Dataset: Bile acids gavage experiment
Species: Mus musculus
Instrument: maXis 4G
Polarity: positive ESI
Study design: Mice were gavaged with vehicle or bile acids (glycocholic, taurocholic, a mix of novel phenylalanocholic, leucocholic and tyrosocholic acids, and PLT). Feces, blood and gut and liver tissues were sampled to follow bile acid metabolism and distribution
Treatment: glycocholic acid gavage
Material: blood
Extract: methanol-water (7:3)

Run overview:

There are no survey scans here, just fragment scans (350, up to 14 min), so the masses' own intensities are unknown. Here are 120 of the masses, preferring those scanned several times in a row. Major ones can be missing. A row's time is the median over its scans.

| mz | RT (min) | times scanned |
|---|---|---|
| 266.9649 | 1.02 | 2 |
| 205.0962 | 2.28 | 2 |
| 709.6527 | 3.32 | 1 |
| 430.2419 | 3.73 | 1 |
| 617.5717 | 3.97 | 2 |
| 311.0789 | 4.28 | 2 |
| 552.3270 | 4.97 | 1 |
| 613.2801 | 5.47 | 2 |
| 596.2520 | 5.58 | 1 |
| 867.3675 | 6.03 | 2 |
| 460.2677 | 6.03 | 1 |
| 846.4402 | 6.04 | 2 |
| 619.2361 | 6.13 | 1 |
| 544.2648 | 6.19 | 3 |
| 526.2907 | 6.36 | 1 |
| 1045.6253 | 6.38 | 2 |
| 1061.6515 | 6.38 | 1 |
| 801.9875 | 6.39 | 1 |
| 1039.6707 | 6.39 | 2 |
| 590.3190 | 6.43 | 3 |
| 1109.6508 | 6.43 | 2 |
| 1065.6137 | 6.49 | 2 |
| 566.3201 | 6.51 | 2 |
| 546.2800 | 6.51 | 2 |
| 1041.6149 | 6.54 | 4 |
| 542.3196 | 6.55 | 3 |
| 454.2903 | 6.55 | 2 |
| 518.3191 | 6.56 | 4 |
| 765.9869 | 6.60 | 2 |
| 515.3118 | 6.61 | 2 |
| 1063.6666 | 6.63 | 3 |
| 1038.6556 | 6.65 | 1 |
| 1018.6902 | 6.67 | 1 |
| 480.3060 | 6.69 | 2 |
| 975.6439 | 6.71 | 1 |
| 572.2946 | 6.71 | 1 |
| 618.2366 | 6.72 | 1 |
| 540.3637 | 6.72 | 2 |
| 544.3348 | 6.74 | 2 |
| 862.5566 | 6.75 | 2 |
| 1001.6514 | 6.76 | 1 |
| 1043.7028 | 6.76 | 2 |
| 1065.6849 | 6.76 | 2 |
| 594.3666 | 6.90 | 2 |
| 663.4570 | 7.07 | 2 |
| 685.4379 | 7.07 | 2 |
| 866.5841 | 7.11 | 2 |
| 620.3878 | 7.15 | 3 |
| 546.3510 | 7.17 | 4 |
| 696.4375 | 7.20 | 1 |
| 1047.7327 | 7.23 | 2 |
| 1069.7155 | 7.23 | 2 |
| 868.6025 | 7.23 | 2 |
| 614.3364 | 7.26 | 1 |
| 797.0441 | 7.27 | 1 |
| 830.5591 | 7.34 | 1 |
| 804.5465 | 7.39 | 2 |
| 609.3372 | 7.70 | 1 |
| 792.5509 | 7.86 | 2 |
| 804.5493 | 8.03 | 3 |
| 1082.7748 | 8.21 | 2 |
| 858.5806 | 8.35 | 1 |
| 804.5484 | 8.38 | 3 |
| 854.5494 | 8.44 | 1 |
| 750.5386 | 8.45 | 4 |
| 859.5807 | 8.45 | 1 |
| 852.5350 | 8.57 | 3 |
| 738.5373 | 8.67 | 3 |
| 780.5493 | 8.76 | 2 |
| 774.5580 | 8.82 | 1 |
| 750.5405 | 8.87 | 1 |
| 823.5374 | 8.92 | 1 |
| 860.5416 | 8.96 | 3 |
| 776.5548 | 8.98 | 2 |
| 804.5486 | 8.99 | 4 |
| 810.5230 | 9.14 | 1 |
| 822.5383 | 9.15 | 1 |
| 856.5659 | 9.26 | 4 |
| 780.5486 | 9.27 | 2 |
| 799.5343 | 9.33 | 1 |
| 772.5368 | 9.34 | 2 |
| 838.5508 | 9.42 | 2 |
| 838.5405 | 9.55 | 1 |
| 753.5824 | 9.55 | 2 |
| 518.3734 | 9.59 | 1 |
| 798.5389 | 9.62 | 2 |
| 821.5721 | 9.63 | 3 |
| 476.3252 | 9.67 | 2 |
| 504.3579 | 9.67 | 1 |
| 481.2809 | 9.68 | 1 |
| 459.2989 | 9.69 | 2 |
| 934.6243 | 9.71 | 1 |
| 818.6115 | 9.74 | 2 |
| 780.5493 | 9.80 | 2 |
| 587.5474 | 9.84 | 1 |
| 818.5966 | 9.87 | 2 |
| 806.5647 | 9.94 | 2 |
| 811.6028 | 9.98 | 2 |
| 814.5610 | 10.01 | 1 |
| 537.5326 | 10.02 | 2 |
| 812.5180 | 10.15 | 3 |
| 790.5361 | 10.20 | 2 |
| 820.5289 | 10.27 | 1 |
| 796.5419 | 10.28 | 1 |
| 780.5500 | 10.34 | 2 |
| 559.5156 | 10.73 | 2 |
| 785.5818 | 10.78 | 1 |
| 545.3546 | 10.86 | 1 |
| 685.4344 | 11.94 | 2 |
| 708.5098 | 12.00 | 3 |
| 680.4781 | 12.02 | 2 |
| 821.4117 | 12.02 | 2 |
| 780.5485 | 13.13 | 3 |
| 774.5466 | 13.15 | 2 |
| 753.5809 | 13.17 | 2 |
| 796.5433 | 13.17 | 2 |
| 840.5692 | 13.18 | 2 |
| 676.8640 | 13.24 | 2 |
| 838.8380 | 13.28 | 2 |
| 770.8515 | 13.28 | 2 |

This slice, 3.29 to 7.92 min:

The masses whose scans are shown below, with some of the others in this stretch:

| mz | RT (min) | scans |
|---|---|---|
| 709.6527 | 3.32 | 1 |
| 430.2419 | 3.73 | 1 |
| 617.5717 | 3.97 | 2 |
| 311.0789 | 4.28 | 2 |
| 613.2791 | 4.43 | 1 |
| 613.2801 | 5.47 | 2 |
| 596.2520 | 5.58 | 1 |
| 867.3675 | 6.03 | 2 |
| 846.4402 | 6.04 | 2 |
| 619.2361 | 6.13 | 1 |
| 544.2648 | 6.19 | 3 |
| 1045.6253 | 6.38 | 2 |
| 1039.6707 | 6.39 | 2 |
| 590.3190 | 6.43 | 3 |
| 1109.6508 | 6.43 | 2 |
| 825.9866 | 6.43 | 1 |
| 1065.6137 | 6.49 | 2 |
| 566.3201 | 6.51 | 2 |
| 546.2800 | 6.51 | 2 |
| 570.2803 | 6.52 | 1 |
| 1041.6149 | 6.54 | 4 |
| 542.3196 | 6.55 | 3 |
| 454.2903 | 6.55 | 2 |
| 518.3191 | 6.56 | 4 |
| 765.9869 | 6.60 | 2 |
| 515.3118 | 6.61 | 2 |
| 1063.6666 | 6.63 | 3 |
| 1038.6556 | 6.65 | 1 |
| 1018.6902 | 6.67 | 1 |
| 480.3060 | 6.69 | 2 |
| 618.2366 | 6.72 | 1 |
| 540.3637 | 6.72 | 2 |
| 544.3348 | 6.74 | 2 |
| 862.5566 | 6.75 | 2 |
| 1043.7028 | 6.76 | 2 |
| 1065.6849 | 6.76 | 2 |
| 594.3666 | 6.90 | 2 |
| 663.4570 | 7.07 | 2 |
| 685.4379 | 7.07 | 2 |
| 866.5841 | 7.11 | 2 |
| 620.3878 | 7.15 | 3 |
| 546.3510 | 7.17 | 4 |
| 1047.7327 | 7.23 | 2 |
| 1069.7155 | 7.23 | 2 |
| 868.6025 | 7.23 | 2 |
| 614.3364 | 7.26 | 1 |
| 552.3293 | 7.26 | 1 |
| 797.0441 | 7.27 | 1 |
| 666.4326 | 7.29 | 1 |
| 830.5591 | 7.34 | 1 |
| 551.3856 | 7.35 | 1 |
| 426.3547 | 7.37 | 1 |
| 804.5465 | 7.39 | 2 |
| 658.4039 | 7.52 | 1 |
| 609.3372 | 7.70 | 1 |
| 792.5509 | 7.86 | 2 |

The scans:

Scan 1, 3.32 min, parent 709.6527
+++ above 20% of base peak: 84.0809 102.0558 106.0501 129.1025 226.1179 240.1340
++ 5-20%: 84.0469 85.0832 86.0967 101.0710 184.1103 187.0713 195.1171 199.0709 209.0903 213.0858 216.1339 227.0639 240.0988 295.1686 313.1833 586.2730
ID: Fragments with one fitting formula: 106.0501 C3H8NO3+, 102.0558 C4H8NO2+, 101.0710 C4H9N2O+, 86.0967 C5H12N+, 84.0809 C5H10N+. Commonly read as 84.0809 (lysine or pipecolate immonium), though other structures fit. No confident formula. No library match.

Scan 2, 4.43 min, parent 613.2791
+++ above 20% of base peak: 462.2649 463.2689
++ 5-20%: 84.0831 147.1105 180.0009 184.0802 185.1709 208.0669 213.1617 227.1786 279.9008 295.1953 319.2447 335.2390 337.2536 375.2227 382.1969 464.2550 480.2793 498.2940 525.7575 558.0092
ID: Tentative composition C26H49N2O10S2+.
Fragment ions:
  m/z 213.1617 C11H21N2O2+
  m/z 227.1786 C17H23+
  m/z 295.1953 C14H31O4S+
  m/z 375.2227 C19H35O5S+
  m/z 498.2940 C23H48NO6S2+
Possible structures for C26H45NO10S2 [M+NH4]+ (probability):
  3-Sulfocholyltaurine, CC(CCC(=O)NCCS(=O)(=O)O)C1CCC2C3C(O)CC4CC(OS(=O)(=O)O)CCC4(C)C3CC(O)C12C 0.31
  CC(CCC(=O)NCCS(=O)(=O)O)C1CCC2C3C(OS(=O)(=O)O)CC4CC(O)CCC4(C)C3CC(O)C12C 0.07
  something else 0.62

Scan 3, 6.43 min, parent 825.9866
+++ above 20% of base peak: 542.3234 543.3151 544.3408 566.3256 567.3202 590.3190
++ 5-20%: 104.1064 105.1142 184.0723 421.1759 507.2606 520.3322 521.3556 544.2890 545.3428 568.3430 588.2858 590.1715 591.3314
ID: Fragments with one fitting formula: 105.1142 C3H13N4+, 104.1064 C5H14NO+. No confident formula. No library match.

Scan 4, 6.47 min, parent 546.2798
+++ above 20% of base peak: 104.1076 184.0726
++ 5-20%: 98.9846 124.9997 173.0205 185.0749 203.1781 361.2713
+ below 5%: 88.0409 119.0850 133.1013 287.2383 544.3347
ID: Ion C26H45NO9P+, likely [M+H]+ of C26H44NO9P; structure open. Class: Glycerophospholipids.
Fragment ions:
  m/z 98.9846 H4O4P+
  m/z 104.1076 C5H14NO+
  m/z 119.0850 C9H11+
  m/z 124.9997 C2H6O4P+
  m/z 133.1013 C10H13+
  m/z 173.0205 C3H10O6P+
  m/z 287.2383 C20H31O+

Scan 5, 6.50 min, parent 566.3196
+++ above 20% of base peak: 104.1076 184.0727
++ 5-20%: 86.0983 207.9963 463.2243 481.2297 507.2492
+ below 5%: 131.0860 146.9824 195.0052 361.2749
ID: Ion formula C28H50NNaO7P+; adduct and structure open. Class: Glycerophospholipids.
Fragment ions:
  m/z 104.1076 C5H14NO+
  m/z 131.0860 C10H11+
  m/z 146.9824 C2H5NaO4P+
  m/z 361.2749 C23H37O3+
  m/z 463.2243 C23H37NaO6P+
  m/z 481.2297 C23H39NaO7P+ (loss of C5H11N)
  m/z 507.2492 C25H41NaO7P+ (loss of C3H9N)

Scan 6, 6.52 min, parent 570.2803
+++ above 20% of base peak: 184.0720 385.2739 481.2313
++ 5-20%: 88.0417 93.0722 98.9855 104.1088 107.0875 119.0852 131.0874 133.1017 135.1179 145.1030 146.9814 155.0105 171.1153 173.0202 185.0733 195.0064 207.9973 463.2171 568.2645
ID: Ion formula C28H45NO9P+; adduct and structure open.
Fragment ions:
  m/z 98.9855 H4O4P+
  m/z 119.0852 C9H11+
  m/z 133.1017 C10H13+
  m/z 135.1179 C10H15+
  m/z 155.0105 C3H8O5P+
  m/z 173.0202 C3H10O6P+
  m/z 195.0064 C5H8O6P+

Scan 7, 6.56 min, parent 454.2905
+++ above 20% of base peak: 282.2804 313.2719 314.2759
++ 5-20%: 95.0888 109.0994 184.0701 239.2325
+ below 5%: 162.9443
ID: Ion formula C21H45NO7P+; adduct and structure open.
Fragment ions:
  m/z 282.2804 C18H36NO+
  m/z 313.2719 C19H37O3+

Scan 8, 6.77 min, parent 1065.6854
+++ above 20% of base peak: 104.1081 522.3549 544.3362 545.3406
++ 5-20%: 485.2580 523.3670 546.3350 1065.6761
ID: Ion formula C52H104N2NaO14P2+; adduct and structure open. Some main peaks are unassigned, so the spectrum may be mixed.

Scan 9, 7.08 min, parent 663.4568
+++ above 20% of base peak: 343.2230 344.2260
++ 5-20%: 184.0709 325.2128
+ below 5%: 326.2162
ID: Ion formula C40H64NaO6+; adduct and structure open. This scan alone may not settle the call.
Fragment ions:
  m/z 325.2128 C20H30NaO2+
  m/z 343.2230 C20H32NaO3+

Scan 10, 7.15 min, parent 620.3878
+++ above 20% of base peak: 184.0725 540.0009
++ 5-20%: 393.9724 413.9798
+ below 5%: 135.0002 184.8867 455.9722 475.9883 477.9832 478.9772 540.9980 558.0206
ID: Tentative composition C31H59NO9P+.

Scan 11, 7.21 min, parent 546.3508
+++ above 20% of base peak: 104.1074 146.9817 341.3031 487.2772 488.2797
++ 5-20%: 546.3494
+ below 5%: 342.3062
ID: [M+Na]+ of LPC 18:0, C26H54NO7P; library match, given at the level the spectrum supports.
Fragment ions:
  m/z 104.1074 C5H14NO+
  m/z 146.9817 C2H5NaO4P+
  m/z 341.3031 C21H41O3+
  m/z 487.2772 C23H45NaO7P+ (loss of C3H9N)
  m/z 546.3494 C26H54NNaO7P+ (precursor)

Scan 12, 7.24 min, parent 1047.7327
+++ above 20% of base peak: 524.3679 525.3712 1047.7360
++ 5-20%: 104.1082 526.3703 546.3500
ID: Appears at about the same time as scan 11, and together they fit one molecule, C26H54NO7P, as [M+Na]+ there and [2M+H]+ here. The ion is then C52H109N2O14P2+.

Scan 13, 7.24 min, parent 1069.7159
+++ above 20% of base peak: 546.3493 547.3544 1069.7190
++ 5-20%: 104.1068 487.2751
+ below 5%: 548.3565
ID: Comes out with scan 11, and together they fit one molecule, C26H54NO7P, as [M+Na]+ there and [2M+Na]+ here. So this ion is probably C52H108N2NaO14P2+.

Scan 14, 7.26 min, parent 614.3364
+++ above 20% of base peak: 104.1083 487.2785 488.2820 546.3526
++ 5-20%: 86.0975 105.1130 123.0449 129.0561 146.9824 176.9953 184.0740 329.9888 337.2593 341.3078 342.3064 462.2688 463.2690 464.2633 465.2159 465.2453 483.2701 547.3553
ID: Tentative composition C29H54NNaO9P+. Another ion of the same compound would help confirm this.
Fragment ions:
  m/z 86.0975 C5H12N+
  m/z 104.1083 C5H14NO+
  m/z 123.0449 C7H7O2+
  m/z 129.0561 C6H9O3+
  m/z 146.9824 C2H5NaO4P+
  m/z 337.2593 C17H37O6+
  m/z 487.2785 C23H45NaO7P+

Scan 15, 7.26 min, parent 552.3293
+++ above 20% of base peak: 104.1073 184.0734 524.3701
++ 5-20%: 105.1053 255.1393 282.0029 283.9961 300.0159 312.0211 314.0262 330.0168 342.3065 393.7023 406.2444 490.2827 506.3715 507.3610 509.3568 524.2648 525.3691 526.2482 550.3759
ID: Tentative composition C26H51NO9P+. This scan alone may not settle the call.
Fragment ions:
  m/z 104.1073 C5H14NO+
  m/z 255.1393 C17H19O2+

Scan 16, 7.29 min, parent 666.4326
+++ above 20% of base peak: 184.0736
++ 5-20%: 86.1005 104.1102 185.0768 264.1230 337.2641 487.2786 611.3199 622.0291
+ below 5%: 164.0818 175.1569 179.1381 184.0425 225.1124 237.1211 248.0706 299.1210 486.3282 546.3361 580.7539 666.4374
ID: A weak lead: PC 25:1;O2, C33H64NO10P, [M+H]+.
Fragment ions:
  m/z 225.1124 C12H17O4+
  m/z 264.1230 C14H18NO4+
  m/z 666.4374 C33H65NO10P+ (precursor)

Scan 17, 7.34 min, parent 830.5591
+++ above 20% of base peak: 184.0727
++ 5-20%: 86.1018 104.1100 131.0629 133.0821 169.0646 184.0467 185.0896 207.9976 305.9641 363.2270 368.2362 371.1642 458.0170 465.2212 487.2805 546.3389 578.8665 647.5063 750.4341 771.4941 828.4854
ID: A weak lead: PC 40:8, C48H80NO8P, [M+H]+.
Fragment ions:
  m/z 169.0646 C12H9O+
  m/z 487.2805 C25H44O7P+
  m/z 546.3389 C31H49NO5P+
  m/z 771.4941 C45H72O8P+ (loss of C3H9N)

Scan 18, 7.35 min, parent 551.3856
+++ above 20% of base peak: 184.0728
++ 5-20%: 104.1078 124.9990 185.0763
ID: Probably LPC 20:1, C28H56NO7P, as [M+H]+. The selected precursor is its M+1 isotope peak.

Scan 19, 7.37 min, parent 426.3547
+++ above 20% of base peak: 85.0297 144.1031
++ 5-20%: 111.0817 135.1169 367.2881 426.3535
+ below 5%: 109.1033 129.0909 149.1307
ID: [M+H]+ of CAR 18:1, C25H47NO4 (rule-based lipid annotation).
Fragment ions:
  m/z 85.0297 C4H5O2+
  m/z 111.0817 C7H11O+
  m/z 129.0909 C7H13O2+
  m/z 135.1169 C10H15+
  m/z 144.1031 C7H14NO2+
  m/z 426.3535 C25H48NO4+ (precursor)

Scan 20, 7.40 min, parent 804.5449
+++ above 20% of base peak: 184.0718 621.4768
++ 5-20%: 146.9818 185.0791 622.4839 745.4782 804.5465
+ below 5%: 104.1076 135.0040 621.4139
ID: Ion formula C46H79NO8P+; adduct and structure open.

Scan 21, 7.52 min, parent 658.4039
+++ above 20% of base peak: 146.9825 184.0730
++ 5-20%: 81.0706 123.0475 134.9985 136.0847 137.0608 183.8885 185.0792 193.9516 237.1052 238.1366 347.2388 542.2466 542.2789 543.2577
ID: Tentative composition C34H61NO9P+.
Fragment ions:
  m/z 81.0706 C6H9+
  m/z 137.0608 C8H9O2+
  m/z 347.2388 C25H31O+

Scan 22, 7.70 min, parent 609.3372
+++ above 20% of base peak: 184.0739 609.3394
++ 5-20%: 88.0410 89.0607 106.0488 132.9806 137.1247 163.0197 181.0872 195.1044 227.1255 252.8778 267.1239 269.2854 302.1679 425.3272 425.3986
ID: Fragments with one fitting formula: 106.0488 C3H8NO3+, 89.0607 C4H9O2+. No confident formula. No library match.

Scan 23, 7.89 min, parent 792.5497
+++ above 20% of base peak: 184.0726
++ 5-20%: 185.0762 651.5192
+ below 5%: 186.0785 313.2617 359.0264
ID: Tentative composition C45H79NO8P+.

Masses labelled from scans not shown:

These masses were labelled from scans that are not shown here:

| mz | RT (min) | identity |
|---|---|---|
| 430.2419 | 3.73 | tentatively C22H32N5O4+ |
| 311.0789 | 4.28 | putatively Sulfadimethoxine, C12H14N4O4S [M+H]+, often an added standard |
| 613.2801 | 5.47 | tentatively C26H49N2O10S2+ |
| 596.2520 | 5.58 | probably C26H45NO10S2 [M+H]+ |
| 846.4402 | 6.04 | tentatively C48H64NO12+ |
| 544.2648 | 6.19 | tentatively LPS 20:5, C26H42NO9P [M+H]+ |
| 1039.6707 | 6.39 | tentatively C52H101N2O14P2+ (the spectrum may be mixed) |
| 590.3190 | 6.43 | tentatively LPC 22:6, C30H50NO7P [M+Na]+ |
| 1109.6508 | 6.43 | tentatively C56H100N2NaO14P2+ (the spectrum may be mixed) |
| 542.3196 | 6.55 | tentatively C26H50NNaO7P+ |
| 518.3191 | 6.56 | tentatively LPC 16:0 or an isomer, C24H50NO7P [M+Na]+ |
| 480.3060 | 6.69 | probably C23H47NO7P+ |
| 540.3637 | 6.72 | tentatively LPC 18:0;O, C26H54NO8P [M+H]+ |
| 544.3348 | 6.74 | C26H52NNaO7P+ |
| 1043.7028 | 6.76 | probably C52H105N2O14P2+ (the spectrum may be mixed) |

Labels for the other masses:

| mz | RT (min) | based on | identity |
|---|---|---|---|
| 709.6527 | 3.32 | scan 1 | unknown |
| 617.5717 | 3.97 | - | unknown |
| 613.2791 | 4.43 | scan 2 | tentatively C26H49N2O10S2+ |
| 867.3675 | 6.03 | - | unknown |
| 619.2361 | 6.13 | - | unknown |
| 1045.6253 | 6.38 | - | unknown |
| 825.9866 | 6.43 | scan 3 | unknown |
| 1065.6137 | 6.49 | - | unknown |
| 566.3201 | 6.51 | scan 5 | C28H50NNaO7P+ |
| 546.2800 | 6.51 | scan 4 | probably C26H44NO9P [M+H]+ |
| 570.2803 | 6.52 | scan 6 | C28H45NO9P+ |
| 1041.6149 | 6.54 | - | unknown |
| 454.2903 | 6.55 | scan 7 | C21H45NO7P+ |
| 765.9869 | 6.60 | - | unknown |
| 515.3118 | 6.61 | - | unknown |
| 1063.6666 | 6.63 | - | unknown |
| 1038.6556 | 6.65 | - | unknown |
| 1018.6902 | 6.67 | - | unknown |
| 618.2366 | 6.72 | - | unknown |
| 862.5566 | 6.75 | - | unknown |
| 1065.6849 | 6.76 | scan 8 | probably C52H104N2NaO14P2+ (the spectrum may be mixed) |
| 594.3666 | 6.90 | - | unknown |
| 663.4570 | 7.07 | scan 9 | probably C40H64NaO6+ |
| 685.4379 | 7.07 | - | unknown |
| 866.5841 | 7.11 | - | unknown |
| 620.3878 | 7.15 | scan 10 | tentatively C31H59NO9P+ |
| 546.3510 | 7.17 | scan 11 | putatively LPC 18:0, C26H54NO7P [M+Na]+ |
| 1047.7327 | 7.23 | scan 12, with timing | probably [2M+H]+ of the molecule that gives 546.3510 (putatively LPC 18:0) |
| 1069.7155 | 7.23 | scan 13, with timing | probably [2M+Na]+ of the molecule that gives 546.3510 (putatively LPC 18:0) |
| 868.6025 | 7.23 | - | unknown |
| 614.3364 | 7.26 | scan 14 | tentatively C29H54NNaO9P+ |
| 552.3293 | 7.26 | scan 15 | tentatively C26H51NO9P+ |
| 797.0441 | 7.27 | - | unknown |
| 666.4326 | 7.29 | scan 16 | tentatively PC 25:1;O2, C33H64NO10P [M+H]+ |
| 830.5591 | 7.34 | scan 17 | tentatively PC 40:8, C48H80NO8P [M+H]+ |
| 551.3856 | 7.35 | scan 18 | perhaps an isotope peak of C28H57NO7P+ |
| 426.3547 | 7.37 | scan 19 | CAR 18:1, C25H47NO4 [M+H]+ |
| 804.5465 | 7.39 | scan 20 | probably C46H79NO8P+ |
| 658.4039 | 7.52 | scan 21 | tentatively C34H61NO9P+ |
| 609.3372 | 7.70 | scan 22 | unknown |
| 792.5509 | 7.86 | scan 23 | tentatively C45H79NO8P+ |

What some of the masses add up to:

- At 7.17 min, 3 masses probably come from one molecule, putatively LPC 18:0 (C26H54NO7P): 546.3510 [M+Na]+, 1047.7327 [2M+H]+ and 1069.7155 [2M+Na]+.